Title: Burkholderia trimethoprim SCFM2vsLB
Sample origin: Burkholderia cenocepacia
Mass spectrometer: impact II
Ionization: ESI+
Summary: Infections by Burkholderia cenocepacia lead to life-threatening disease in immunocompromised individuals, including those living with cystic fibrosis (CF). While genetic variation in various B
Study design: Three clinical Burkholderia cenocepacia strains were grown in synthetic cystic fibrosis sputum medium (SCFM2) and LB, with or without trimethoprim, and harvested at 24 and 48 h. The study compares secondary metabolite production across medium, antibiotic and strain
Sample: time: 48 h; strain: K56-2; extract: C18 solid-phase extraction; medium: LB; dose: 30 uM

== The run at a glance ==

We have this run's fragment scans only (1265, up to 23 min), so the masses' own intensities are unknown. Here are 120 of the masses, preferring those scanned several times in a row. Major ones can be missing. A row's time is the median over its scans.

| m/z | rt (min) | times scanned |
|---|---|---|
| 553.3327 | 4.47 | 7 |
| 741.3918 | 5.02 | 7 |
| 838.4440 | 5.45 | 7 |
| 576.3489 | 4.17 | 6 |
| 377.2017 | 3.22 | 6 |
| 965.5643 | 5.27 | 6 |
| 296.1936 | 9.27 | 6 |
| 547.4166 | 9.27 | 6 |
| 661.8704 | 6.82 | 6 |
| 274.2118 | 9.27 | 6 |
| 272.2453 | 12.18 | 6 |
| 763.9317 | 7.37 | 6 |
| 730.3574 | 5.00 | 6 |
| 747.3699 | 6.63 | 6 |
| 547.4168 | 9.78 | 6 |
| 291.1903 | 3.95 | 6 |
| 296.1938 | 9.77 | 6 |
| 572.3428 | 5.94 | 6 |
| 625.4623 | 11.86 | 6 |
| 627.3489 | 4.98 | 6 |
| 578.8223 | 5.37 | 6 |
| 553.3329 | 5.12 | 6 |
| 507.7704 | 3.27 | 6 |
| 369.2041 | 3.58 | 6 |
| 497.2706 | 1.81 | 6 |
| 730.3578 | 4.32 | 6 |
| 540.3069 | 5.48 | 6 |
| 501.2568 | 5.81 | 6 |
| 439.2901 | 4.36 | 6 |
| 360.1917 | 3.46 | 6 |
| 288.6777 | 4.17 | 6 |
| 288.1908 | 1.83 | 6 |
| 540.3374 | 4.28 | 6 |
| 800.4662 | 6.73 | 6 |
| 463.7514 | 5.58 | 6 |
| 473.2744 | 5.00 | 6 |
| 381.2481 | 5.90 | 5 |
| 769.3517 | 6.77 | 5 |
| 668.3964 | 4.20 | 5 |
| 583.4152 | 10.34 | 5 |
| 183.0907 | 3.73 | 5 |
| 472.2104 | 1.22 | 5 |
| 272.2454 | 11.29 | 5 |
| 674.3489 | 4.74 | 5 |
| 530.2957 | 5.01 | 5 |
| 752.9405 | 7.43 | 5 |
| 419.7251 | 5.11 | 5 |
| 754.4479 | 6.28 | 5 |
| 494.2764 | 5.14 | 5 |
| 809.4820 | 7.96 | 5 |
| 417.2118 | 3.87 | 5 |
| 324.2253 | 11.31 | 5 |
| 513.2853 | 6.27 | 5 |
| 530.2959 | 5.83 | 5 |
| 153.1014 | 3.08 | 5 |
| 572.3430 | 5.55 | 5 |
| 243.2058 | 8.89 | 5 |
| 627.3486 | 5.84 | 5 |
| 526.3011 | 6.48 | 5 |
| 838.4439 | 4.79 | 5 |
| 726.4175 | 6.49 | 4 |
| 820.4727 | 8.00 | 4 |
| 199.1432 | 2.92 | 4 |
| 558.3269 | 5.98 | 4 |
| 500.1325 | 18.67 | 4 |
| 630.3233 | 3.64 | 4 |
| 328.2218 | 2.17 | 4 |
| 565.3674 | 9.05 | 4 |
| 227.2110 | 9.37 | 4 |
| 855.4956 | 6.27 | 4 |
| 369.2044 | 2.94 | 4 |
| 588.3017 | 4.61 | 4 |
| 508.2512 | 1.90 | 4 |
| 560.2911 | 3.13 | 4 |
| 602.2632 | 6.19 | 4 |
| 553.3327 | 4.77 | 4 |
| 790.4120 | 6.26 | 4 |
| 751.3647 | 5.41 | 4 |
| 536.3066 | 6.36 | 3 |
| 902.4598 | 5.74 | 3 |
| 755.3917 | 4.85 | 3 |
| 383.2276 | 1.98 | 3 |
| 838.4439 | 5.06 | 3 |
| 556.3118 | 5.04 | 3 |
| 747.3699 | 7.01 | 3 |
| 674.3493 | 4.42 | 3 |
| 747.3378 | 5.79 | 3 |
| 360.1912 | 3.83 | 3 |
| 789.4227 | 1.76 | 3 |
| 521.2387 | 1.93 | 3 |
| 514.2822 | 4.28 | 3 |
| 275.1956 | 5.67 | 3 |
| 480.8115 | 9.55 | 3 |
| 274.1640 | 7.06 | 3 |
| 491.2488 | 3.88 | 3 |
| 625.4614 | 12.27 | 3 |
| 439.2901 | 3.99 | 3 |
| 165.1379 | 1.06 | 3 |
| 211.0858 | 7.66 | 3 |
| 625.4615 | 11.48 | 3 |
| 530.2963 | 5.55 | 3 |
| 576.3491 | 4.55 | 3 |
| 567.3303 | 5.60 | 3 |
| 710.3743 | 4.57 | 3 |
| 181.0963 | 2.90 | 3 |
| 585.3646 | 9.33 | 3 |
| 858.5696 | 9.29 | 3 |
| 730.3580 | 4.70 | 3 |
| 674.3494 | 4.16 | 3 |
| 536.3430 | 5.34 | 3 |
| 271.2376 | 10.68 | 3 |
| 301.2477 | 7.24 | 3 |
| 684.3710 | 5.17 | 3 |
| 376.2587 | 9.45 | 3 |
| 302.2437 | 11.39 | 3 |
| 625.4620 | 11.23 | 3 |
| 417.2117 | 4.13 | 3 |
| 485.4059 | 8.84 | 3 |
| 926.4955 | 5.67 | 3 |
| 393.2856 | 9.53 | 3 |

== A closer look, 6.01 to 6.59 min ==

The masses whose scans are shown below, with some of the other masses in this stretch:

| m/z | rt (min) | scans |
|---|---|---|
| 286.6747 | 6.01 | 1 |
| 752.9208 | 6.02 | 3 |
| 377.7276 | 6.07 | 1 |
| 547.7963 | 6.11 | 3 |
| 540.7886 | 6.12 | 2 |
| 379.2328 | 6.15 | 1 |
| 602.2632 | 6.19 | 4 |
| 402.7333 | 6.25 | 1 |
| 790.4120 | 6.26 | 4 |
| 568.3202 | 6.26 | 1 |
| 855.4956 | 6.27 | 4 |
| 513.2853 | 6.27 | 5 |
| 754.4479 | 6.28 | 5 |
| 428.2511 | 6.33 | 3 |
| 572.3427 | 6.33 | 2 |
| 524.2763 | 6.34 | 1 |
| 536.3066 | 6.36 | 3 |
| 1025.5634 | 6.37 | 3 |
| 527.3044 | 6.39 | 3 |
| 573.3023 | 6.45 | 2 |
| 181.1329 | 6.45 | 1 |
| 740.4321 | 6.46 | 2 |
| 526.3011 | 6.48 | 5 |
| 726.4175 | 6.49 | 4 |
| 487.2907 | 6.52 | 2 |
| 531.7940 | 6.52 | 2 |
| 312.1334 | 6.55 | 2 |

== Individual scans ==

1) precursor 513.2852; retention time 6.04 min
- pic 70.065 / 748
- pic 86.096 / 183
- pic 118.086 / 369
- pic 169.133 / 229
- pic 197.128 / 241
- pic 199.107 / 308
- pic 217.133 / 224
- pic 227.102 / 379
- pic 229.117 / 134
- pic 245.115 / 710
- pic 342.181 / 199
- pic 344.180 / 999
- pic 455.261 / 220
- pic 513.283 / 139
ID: Ion formula probably C26H37N6O5+. This spectrum alone may not be enough to confirm it.
Fragment ions:
70.065 = C4H8N+
86.096 = C5H12N+
118.086 = C5H12NO2+
169.133 = C9H17N2O+
197.128 = C10H17N2O2+
199.107 = C9H15N2O3+
217.133 = C13H17N2O+
344.180 = C20H26NO4+
455.261 = C25H35N4O4+ loss of CH2N2O
513.283 = precursor
Ranked candidates for C26H36N6O5 [M+H]+:
0.29 Angiotensin I/II (5-8), CCC(C)C(N)C(=O)NC(Cc1cnc[nH]1)C(=O)N1CCCC1C(=O)NC(Cc1ccccc1)C(=O)O
0.03 CC(C)CC(N)C(=O)NC(Cc1cnc[nH]1)C(=O)N1CCCC1C(=O)NC(Cc1ccccc1)C(=O)O (in silico)
0.68 none of these

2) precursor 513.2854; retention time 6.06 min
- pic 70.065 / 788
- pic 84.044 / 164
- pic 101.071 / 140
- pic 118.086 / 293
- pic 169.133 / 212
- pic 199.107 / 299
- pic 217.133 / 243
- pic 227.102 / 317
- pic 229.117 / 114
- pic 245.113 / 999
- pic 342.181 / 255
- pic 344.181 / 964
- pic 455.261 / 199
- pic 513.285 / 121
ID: Low-mass fragments fit 118.086 C5H12NO2+, 101.071 C4H9N2O+, 70.065 C4H8N+. Commonly read as 70.065 (proline immonium), though other structures fit.

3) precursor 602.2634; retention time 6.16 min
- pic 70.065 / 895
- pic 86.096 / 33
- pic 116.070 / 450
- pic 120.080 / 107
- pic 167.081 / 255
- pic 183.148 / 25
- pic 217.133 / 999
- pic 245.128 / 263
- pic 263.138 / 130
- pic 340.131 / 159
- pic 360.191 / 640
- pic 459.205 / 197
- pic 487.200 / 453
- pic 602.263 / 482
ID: C29H40N5O7S+; most likely C29H39N5O7S as [M+H]+. No structure assigned. Class: Polypeptides.
Fragment ions:
70.065 = C4H8N+
116.070 = C5H10NO2+
120.080 = C8H10N+
167.081 = C8H11N2O2+
217.133 = C13H17N2O+
602.263 = precursor
Ranked candidates for C29H39N5O7S [M+H]+:
0.21 CSCCC(NC(=O)C1CCC(=O)N1)C(=O)N1CCCC1C(=O)NC(Cc1ccccc1)C(=O)N1CCCC1C(=O)O (in silico)
0.79 none of these

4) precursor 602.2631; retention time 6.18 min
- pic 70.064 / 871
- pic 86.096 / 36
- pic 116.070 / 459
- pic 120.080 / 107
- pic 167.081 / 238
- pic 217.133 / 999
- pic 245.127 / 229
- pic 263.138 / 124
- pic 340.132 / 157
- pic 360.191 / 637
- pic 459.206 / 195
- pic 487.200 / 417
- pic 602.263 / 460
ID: C29H40N5O7S+; most likely C29H39N5O7S as [M+H]+. No structure assigned. Class: Polypeptides.
Fragment ions:
70.064 = C4H8N+
116.070 = C5H10NO2+
120.080 = C8H10N+
167.081 = C8H11N2O2+
217.133 = C13H17N2O+
245.127 = C14H17N2O2+
263.138 = C14H19N2O3+
602.263 = precursor
Ranked candidates for C29H39N5O7S [M+H]+:
0.21 CSCCC(NC(=O)C1CCC(=O)N1)C(=O)N1CCCC1C(=O)NC(Cc1ccccc1)C(=O)N1CCCC1C(=O)O (in silico)
0.79 none of these

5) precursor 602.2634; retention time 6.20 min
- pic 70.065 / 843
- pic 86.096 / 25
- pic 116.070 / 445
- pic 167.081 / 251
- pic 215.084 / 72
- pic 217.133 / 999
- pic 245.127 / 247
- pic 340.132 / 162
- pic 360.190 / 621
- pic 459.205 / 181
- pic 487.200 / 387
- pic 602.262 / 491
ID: C29H40N5O7S+; most likely C29H39N5O7S as [M+H]+. No structure assigned. Class: Polypeptides.
Fragment ions:
70.065 = C4H8N+
116.070 = C5H10NO2+
167.081 = C8H11N2O2+
217.133 = C13H17N2O+
245.127 = C14H17N2O2+
602.262 = precursor
Ranked candidates for C29H39N5O7S [M+H]+:
0.21 CSCCC(NC(=O)C1CCC(=O)N1)C(=O)N1CCCC1C(=O)NC(Cc1ccccc1)C(=O)N1CCCC1C(=O)O (in silico)
0.79 none of these

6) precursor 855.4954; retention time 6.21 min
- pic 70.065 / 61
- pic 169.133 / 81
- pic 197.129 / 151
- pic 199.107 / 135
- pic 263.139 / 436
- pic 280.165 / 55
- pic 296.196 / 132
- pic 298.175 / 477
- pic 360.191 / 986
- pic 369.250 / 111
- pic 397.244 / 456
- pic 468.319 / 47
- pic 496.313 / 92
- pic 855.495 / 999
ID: [M+H]+ of C43H66N8O10; a weak lead is CC(C)C(NC(=O)C(NC(=O)C1CCCN1C(=O)C(N)C(C)O)C(C)C)C(=O)NC(C(=O)N1CCCC1C(=O)N1CCCC1C(=O)NC(Cc1ccccc1)C(=O)O)C(C)C or something close to it. Class: Polypeptides.
Fragment ions:
70.065 = C4H8N+
169.133 = C9H17N2O+
197.129 = C10H17N2O2+
199.107 = C9H15N2O3+
263.139 = C14H19N2O3+
280.165 = C14H22N3O3+
296.196 = C15H26N3O3+
855.495 = precursor

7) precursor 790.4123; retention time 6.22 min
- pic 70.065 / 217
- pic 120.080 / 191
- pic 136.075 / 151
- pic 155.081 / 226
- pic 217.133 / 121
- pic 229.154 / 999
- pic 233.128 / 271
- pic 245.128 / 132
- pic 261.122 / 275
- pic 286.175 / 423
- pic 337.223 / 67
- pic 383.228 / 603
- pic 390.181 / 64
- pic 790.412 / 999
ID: Likely CCC(C)C(NC(=O)C1CCCN1C(=O)CNC(=O)C1CCCN1C(=O)C(Cc1ccccc1)NC(=O)C1CCCN1C(=O)C(N)Cc1ccc(O)cc1)C(=O)O or a close isomer (C41H55N7O9, [M+H]+).
Fragment ions:
70.065 = C4H8N+
120.080 = C8H10N+
136.075 = C8H10NO+
155.081 = C7H11N2O2+
217.133 = C13H17N2O+
229.154 = C11H21N2O3+
233.128 = C13H17N2O2+
245.128 = C14H17N2O2+
261.122 = C14H17N2O3+
790.412 = precursor

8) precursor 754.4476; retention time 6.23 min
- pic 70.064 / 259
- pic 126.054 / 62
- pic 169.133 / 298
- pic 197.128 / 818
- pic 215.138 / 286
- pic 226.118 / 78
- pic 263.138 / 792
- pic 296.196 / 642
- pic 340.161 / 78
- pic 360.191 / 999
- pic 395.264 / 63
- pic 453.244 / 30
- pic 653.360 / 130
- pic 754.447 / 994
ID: C39H60N7O8+; most likely C39H59N7O8 as [M+H]+. No structure assigned. Class: Polypeptides.
Fragment ions:
70.064 = C4H8N+
126.054 = C6H8NO2+
169.133 = C9H17N2O+
197.128 = C10H17N2O2+
215.138 = C10H19N2O3+
226.118 = C10H16N3O3+
263.138 = C14H19N2O3+
653.360 = C34H49N6O7+
754.447 = precursor
Ranked candidates for C39H59N7O8 [M+H]+:
0.12 CC(C)C(N)C(=O)N1CCCC1C(=O)NC(C(=O)NC(C(=O)N1CCCC1C(=O)N1CCCC1C(=O)NC(Cc1ccccc1)C(=O)O)C(C)C)C(C)C (in silico)
0.88 none of these

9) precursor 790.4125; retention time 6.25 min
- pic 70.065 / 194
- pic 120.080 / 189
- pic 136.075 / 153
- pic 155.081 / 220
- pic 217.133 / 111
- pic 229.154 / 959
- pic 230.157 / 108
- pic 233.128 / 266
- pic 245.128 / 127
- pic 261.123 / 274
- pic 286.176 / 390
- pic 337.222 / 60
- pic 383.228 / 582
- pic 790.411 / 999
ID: Likely CCC(C)C(NC(=O)C1CCCN1C(=O)CNC(=O)C1CCCN1C(=O)C(Cc1ccccc1)NC(=O)C1CCCN1C(=O)C(N)Cc1ccc(O)cc1)C(=O)O or a close isomer (C41H55N7O9, [M+H]+).
Fragment ions:
70.065 = C4H8N+
120.080 = C8H10N+
136.075 = C8H10NO+
155.081 = C7H11N2O2+
217.133 = C13H17N2O+
229.154 = C11H21N2O3+
233.128 = C13H17N2O2+
245.128 = C14H17N2O2+
261.123 = C14H17N2O3+
790.411 = precursor

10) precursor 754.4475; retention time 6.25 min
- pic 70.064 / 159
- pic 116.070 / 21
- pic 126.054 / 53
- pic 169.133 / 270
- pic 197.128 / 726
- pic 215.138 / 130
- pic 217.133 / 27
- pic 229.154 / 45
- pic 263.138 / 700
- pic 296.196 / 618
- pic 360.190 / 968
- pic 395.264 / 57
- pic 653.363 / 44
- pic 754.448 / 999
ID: C39H60N7O8+; most likely C39H59N7O8 as [M+H]+. No structure assigned. Class: Polypeptides.
Fragment ions:
70.064 = C4H8N+
126.054 = C6H8NO2+
169.133 = C9H17N2O+
197.128 = C10H17N2O2+
215.138 = C10H19N2O3+
229.154 = C11H21N2O3+
263.138 = C14H19N2O3+
653.363 = C34H49N6O7+
754.448 = precursor
Ranked candidates for C39H59N7O8 [M+H]+:
0.12 CC(C)C(N)C(=O)N1CCCC1C(=O)NC(C(=O)NC(C(=O)N1CCCC1C(=O)N1CCCC1C(=O)NC(Cc1ccccc1)C(=O)O)C(C)C)C(C)C (in silico)
0.88 none of these

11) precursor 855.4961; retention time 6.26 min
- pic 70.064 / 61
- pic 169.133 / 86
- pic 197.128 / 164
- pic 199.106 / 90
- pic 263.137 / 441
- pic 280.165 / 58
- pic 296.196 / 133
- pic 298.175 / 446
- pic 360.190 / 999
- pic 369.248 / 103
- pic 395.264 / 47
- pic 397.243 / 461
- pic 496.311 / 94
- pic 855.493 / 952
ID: [M+H]+ of C43H66N8O10; a weak lead is CC(C)C(NC(=O)C(NC(=O)C1CCCN1C(=O)C(N)C(C)O)C(C)C)C(=O)NC(C(=O)N1CCCC1C(=O)N1CCCC1C(=O)NC(Cc1ccccc1)C(=O)O)C(C)C or something close to it. Class: Polypeptides.
Fragment ions:
70.064 = C4H8N+
169.133 = C9H17N2O+
197.128 = C10H17N2O2+
199.106 = C9H15N2O3+
280.165 = C14H22N3O3+
296.196 = C15H26N3O3+
855.493 = precursor

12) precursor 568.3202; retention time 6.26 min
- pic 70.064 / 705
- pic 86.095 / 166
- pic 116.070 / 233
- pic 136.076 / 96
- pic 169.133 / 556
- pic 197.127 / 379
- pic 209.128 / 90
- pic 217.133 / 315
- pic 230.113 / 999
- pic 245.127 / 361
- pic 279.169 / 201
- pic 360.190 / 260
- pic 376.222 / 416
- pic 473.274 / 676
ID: Low-mass fragments fit 116.070 C5H10NO2+, 86.095 C5H12N+, 70.064 C4H8N+. Commonly read as 86.095 (leucine or isoleucine immonium), 70.064 (proline immonium), though other structures fit.

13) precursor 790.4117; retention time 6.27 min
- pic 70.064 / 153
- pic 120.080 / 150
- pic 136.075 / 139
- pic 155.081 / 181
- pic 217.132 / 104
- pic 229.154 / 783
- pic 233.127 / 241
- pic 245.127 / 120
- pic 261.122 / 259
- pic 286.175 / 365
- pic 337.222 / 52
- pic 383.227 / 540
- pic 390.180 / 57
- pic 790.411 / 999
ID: Likely CCC(C)C(NC(=O)C1CCCN1C(=O)CNC(=O)C1CCCN1C(=O)C(Cc1ccccc1)NC(=O)C1CCCN1C(=O)C(N)Cc1ccc(O)cc1)C(=O)O or a close isomer (C41H55N7O9, [M+H]+).
Fragment ions:
70.064 = C4H8N+
120.080 = C8H10N+
136.075 = C8H10NO+
155.081 = C7H11N2O2+
217.132 = C13H17N2O+
229.154 = C11H21N2O3+
233.127 = C13H17N2O2+
245.127 = C14H17N2O2+
261.122 = C14H17N2O3+
790.411 = precursor

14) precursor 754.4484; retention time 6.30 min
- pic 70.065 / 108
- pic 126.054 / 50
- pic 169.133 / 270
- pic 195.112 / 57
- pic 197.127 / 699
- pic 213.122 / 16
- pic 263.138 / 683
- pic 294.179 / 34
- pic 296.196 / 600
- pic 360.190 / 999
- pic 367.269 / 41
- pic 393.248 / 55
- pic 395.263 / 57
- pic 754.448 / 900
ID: Ion formula probably C39H60N7O8+.
Fragment ions:
70.065 = C4H8N+
126.054 = C6H8NO2+
169.133 = C9H17N2O+
195.112 = C10H15N2O2+
197.127 = C10H17N2O2+
263.138 = C14H19N2O3+
754.448 = precursor
Ranked candidates for C39H59N7O8 [M+H]+:
0.07 CC(C)C(NC(=O)C1CCCN1)C(=O)NC(C(=O)NC(C(=O)N1CCCC1C(=O)N1CCCC1C(=O)NC(Cc1ccccc1)C(=O)O)C(C)C)C(C)C (in silico)
0.03 CC(C)C(N)C(=O)N1CCCC1C(=O)NC(C(=O)NC(C(=O)N1CCCC1C(=O)N1CCCC1C(=O)NC(Cc1ccccc1)C(=O)O)C(C)C)C(C)C (in silico)
0.90 none of these

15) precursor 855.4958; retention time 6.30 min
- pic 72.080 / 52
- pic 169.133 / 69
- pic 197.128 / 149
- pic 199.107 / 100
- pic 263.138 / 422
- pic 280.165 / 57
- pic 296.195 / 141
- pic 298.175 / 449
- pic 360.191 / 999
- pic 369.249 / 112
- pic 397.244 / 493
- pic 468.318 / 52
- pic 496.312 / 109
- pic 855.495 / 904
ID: [M+H]+ of C43H66N8O10; a weak lead is CC(C)C(NC(=O)C(NC(=O)C1CCCN1C(=O)C(N)C(C)O)C(C)C)C(=O)NC(C(=O)N1CCCC1C(=O)N1CCCC1C(=O)NC(Cc1ccccc1)C(=O)O)C(C)C or something close to it. Class: Polypeptides.
Fragment ions:
72.080 = C4H10N+
169.133 = C9H17N2O+
197.128 = C10H17N2O2+
199.107 = C9H15N2O3+
296.195 = C15H26N3O3+
855.495 = precursor

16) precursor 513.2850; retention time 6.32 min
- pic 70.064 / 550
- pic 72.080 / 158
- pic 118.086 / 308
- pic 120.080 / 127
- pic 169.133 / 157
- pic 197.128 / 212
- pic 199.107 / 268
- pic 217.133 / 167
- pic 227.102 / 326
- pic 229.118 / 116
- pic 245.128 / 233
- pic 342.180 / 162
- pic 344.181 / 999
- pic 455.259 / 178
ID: Low-mass fragments fit 118.086 C5H12NO2+, 72.080 C4H10N+, 70.064 C4H8N+. Commonly read as 70.064 (proline immonium), though other structures fit.

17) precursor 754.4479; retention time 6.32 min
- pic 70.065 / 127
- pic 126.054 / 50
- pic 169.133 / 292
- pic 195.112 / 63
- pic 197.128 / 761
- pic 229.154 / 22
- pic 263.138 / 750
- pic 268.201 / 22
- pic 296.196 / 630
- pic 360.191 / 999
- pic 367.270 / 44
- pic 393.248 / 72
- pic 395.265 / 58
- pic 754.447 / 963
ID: Composition C39H60N7O8+; not identified further. Class: Polypeptides.
Fragment ions:
70.065 = C4H8N+
126.054 = C6H8NO2+
169.133 = C9H17N2O+
195.112 = C10H15N2O2+
197.128 = C10H17N2O2+
263.138 = C14H19N2O3+
754.447 = precursor

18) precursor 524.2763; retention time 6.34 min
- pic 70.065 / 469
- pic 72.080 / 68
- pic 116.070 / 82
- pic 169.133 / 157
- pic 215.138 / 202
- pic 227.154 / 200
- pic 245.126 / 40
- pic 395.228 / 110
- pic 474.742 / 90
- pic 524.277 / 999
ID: Precursor loses C5H7NO3 to 395.228. Low-mass fragments fit 116.070 C5H10NO2+, 72.080 C4H10N+, 70.065 C4H8N+. Commonly read as 70.065 (proline immonium), though other structures fit.

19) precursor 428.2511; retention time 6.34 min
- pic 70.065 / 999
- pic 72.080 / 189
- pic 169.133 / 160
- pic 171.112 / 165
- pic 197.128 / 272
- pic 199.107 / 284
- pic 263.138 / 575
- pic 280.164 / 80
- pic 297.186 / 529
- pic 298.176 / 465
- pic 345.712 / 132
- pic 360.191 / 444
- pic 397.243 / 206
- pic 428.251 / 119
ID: Low-mass fragments fit 72.080 C4H10N+, 70.065 C4H8N+. Commonly read as 70.065 (proline immonium), though other structures fit.

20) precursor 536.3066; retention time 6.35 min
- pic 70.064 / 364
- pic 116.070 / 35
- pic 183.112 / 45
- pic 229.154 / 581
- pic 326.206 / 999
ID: C26H42N5O7+; most likely C26H41N5O7 as [M+H]+. No structure assigned. Class: Polypeptides.
Fragment ions:
70.064 = C4H8N+
183.112 = C9H15N2O2+
229.154 = C11H21N2O3+
Ranked candidates for C26H41N5O7 [M+H]+:
0.08 CC(C)CC(NC(=O)C1CCCN1C(=O)C1CCCN1C(=O)C(NC(=O)C1CCC(=O)N1)C(C)C)C(=O)O (in silico)
0.05 CCC(C)C(NC(=O)C1CCCN1C(=O)C1CCCN1C(=O)C(NC(=O)C1CCC(=O)N1)C(C)C)C(=O)O (in silico)
0.87 none of these

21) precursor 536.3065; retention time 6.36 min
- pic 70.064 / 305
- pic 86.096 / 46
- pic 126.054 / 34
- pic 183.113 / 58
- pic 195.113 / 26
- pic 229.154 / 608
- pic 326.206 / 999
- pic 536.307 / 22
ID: C26H42N5O7+; most likely C26H41N5O7 as [M+H]+. No structure assigned. Class: Polypeptides.
Fragment ions:
70.064 = C4H8N+
86.096 = C5H12N+
183.113 = C9H15N2O2+
229.154 = C11H21N2O3+
536.307 = precursor
Ranked candidates for C26H41N5O7 [M+H]+:
0.08 CC(C)CC(NC(=O)C1CCCN1C(=O)C1CCCN1C(=O)C(NC(=O)C1CCC(=O)N1)C(C)C)C(=O)O (in silico)
0.05 CCC(C)C(NC(=O)C1CCCN1C(=O)C1CCCN1C(=O)C(NC(=O)C1CCC(=O)N1)C(C)C)C(=O)O (in silico)
0.87 none of these

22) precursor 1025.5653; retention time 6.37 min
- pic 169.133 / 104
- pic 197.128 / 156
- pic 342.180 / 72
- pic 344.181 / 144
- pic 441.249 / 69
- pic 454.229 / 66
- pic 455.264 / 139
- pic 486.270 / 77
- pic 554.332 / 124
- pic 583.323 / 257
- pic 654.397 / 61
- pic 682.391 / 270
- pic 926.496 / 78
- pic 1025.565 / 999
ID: Ion formula probably C50H77N10O13+.
Fragment ions:
169.133 = C9H17N2O+
197.128 = C10H17N2O2+
926.496 = C45H68N9O12+ loss of C5H9NO
1025.565 = precursor

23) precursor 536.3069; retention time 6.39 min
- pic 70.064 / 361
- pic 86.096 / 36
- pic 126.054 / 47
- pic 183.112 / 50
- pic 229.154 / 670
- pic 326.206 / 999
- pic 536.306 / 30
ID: C26H42N5O7+; most likely C26H41N5O7 as [M+H]+. No structure assigned. Class: Polypeptides.
Fragment ions:
70.064 = C4H8N+
126.054 = C6H8NO2+
183.112 = C9H15N2O2+
229.154 = C11H21N2O3+
536.306 = precursor
Ranked candidates for C26H41N5O7 [M+H]+:
0.08 CC(C)CC(NC(=O)C1CCCN1C(=O)C1CCCN1C(=O)C(NC(=O)C1CCC(=O)N1)C(C)C)C(=O)O (in silico)
0.05 CCC(C)C(NC(=O)C1CCCN1C(=O)C1CCCN1C(=O)C(NC(=O)C1CCC(=O)N1)C(C)C)C(=O)O (in silico)
0.87 none of these

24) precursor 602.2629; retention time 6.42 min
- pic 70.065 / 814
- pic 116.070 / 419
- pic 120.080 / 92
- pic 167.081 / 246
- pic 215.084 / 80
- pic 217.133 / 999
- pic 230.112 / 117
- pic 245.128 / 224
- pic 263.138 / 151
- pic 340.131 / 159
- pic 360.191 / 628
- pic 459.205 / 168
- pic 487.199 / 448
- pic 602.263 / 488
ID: C29H40N5O7S+; most likely C29H39N5O7S as [M+H]+. No structure assigned. Class: Polypeptides.
Fragment ions:
70.065 = C4H8N+
116.070 = C5H10NO2+
120.080 = C8H10N+
167.081 = C8H11N2O2+
217.133 = C13H17N2O+
230.112 = C9H16N3O4+
245.128 = C14H17N2O2+
602.263 = precursor
Ranked candidates for C29H39N5O7S [M+H]+:
0.17 CSCCC(NC(=O)C1CCC(=O)N1)C(=O)N1CCCC1C(=O)NC(Cc1ccccc1)C(=O)N1CCCC1C(=O)O (in silico)
0.83 none of these

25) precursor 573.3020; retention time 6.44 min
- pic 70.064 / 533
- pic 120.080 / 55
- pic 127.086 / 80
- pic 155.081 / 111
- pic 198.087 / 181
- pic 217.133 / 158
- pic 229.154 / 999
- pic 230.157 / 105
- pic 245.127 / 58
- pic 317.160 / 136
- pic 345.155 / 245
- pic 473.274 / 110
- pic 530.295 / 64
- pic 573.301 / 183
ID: C28H41N6O7+; most likely C28H40N6O7 as [M+H]+. No structure assigned.
Fragment ions:
70.064 = C4H8N+
120.080 = C8H10N+
127.086 = C6H11N2O+
155.081 = C7H11N2O2+
198.087 = C8H12N3O3+
217.133 = C13H17N2O+
229.154 = C11H21N2O3+
245.127 = C14H17N2O2+
345.155 = C17H21N4O4+
530.295 = C27H40N5O6+ loss of HNCO
573.301 = precursor

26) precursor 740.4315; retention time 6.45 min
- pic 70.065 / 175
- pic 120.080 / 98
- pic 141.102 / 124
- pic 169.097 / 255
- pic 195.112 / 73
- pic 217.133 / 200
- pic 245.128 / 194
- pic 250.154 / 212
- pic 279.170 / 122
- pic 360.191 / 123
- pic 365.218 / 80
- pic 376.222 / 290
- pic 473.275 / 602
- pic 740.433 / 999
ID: Ion formula probably C38H58N7O8+.
Fragment ions:
70.065 = C4H8N+
120.080 = C8H10N+
141.102 = C7H13N2O+
169.097 = C8H13N2O2+
195.112 = C10H15N2O2+
217.133 = C13H17N2O+
245.128 = C14H17N2O2+
250.154 = C13H20N3O2+
279.170 = C15H23N2O3+
740.433 = precursor

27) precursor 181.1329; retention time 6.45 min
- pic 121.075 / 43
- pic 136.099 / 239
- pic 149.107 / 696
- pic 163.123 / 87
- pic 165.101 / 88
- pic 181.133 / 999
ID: C10H17N2O+; most likely C10H16N2O as [M+H]+. No structure assigned.
Fragment ions:
121.075 = C7H9N2+ loss of C3H8O
149.107 = C9H13N2+ loss of CH4O
163.123 = C10H15N2+ loss of H2O
165.101 = C9H13N2O+ loss of CH4
181.133 = precursor

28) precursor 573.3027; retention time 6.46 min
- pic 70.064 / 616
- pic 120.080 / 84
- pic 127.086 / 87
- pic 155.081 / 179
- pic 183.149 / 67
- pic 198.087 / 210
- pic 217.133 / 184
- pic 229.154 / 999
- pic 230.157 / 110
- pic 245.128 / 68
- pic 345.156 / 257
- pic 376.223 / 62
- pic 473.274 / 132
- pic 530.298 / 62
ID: C28H41N6O7+; most likely C28H40N6O7 as [M+H]+. No structure assigned.
Fragment ions:
70.064 = C4H8N+
120.080 = C8H10N+
127.086 = C6H11N2O+
155.081 = C7H11N2O2+
183.149 = C10H19N2O+
198.087 = C8H12N3O3+
217.133 = C13H17N2O+
229.154 = C11H21N2O3+
245.128 = C14H17N2O2+
345.156 = C17H21N4O4+
530.298 = C27H40N5O6+ loss of HNCO

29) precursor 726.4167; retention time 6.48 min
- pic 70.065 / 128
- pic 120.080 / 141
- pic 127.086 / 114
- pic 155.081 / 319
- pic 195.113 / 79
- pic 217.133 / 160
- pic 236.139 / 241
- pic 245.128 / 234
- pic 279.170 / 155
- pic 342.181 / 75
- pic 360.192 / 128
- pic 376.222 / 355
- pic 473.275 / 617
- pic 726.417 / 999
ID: C37H56N7O8+; most likely C37H55N7O8 as [M+H]+. No structure assigned.
Fragment ions:
70.065 = C4H8N+
120.080 = C8H10N+
127.086 = C6H11N2O+
155.081 = C7H11N2O2+
195.113 = C10H15N2O2+
217.133 = C13H17N2O+
236.139 = C12H18N3O2+
245.128 = C14H17N2O2+
279.170 = C15H23N2O3+
726.417 = precursor

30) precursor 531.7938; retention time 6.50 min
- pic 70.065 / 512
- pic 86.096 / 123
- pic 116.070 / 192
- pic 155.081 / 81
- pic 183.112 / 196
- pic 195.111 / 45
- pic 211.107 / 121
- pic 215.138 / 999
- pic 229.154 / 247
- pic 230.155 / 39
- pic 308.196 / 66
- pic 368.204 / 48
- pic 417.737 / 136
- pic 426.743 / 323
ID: Low-mass fragments fit 116.070 C5H10NO2+, 86.096 C5H12N+, 70.065 C4H8N+. Commonly read as 70.065 (proline immonium), though other structures fit.

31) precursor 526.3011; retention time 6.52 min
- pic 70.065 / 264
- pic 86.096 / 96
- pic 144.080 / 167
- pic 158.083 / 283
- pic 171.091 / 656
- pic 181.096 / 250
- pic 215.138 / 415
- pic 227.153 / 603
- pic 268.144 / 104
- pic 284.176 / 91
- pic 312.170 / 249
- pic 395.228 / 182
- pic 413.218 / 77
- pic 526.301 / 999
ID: Ion formula probably C28H40N5O5+.
Fragment ions:
70.065 = C4H8N+
86.096 = C5H12N+
144.080 = C10H10N+
171.091 = C11H11N2+
181.096 = C9H13N2O2+
215.138 = C10H19N2O3+
227.153 = C15H19N2+
268.144 = C16H18N3O+
284.176 = C17H22N3O+
312.170 = C18H22N3O2+
526.301 = precursor
Ranked candidates for C28H39N5O5 [M+H]+:
0.11 CC(C)CC1NC(C(=O)NCC(=O)N2CCCC2C(=O)NC(C(=O)O)C(C)C)Cc2c[nH]c3cccc1c23 (in silico)
0.89 none of these

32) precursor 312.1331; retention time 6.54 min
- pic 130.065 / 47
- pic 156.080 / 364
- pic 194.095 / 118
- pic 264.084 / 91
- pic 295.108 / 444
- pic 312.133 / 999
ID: Composition C17H18N3O3+; not identified further.
Fragment ions:
130.065 = C9H8N+
156.080 = C11H10N+
194.095 = C14H12N+
295.108 = C17H15N2O3+ loss of NH3
312.133 = precursor

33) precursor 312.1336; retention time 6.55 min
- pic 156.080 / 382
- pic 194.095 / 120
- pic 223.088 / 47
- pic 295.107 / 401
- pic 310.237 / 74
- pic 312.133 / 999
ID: Composition C17H18N3O3+; not identified further.
Fragment ions:
156.080 = C11H10N+
194.095 = C14H12N+
223.088 = C14H11N2O+ loss of C3H7NO2
295.107 = C17H15N2O3+ loss of NH3
312.133 = precursor

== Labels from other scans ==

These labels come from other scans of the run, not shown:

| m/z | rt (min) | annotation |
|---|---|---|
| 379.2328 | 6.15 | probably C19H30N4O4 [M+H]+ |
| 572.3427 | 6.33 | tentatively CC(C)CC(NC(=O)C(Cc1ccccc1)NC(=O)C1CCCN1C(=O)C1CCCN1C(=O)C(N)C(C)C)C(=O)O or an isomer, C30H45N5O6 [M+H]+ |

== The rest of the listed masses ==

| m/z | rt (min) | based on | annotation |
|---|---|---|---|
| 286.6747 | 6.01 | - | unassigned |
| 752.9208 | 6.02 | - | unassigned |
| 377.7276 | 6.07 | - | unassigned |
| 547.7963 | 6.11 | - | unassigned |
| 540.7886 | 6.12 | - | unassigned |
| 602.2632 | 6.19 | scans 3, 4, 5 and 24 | probably C29H39N5O7S [M+H]+ |
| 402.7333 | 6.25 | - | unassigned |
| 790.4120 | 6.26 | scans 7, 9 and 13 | likely CCC(C)C(NC(=O)C1CCCN1C(=O)CNC(=O)C1CCCN1C(=O)C(Cc1ccccc1)NC(=O)C1CCCN1C(=O)C(N)Cc1ccc(O)cc1)C(=O)O or an isomer, C41H55N7O9 [M+H]+ |
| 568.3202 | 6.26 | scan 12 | unassigned |
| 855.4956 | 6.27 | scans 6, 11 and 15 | tentatively CC(C)C(NC(=O)C(NC(=O)C1CCCN1C(=O)C(N)C(C)O)C(C)C)C(=O)NC(C(=O)N1CCCC1C(=O)N1CCCC1C(=O)NC(Cc1ccccc1)C(=O)O)C(C)C or an isomer, C43H66N8O10 [M+H]+ |
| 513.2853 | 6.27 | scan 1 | tentatively C26H37N6O5+ |
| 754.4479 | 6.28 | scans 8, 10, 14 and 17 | probably C39H59N7O8 [M+H]+ |
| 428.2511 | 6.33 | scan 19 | unassigned |
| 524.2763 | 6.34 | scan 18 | unassigned |
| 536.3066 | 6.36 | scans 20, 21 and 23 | probably C26H41N5O7 [M+H]+ |
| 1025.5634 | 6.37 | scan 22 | tentatively C50H77N10O13+ |
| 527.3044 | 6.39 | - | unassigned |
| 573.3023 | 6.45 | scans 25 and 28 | probably C28H40N6O7 [M+H]+ |
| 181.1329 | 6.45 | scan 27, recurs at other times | probably C10H16N2O [M+H]+ (perhaps background, or a peak's tail) |
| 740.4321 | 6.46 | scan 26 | tentatively C38H58N7O8+ |
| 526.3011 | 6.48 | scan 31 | tentatively C28H40N5O5+ |
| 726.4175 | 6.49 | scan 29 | probably C37H55N7O8 [M+H]+ |
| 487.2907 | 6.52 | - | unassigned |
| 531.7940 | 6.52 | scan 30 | unassigned |
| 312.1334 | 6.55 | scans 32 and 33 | C17H18N3O3+ |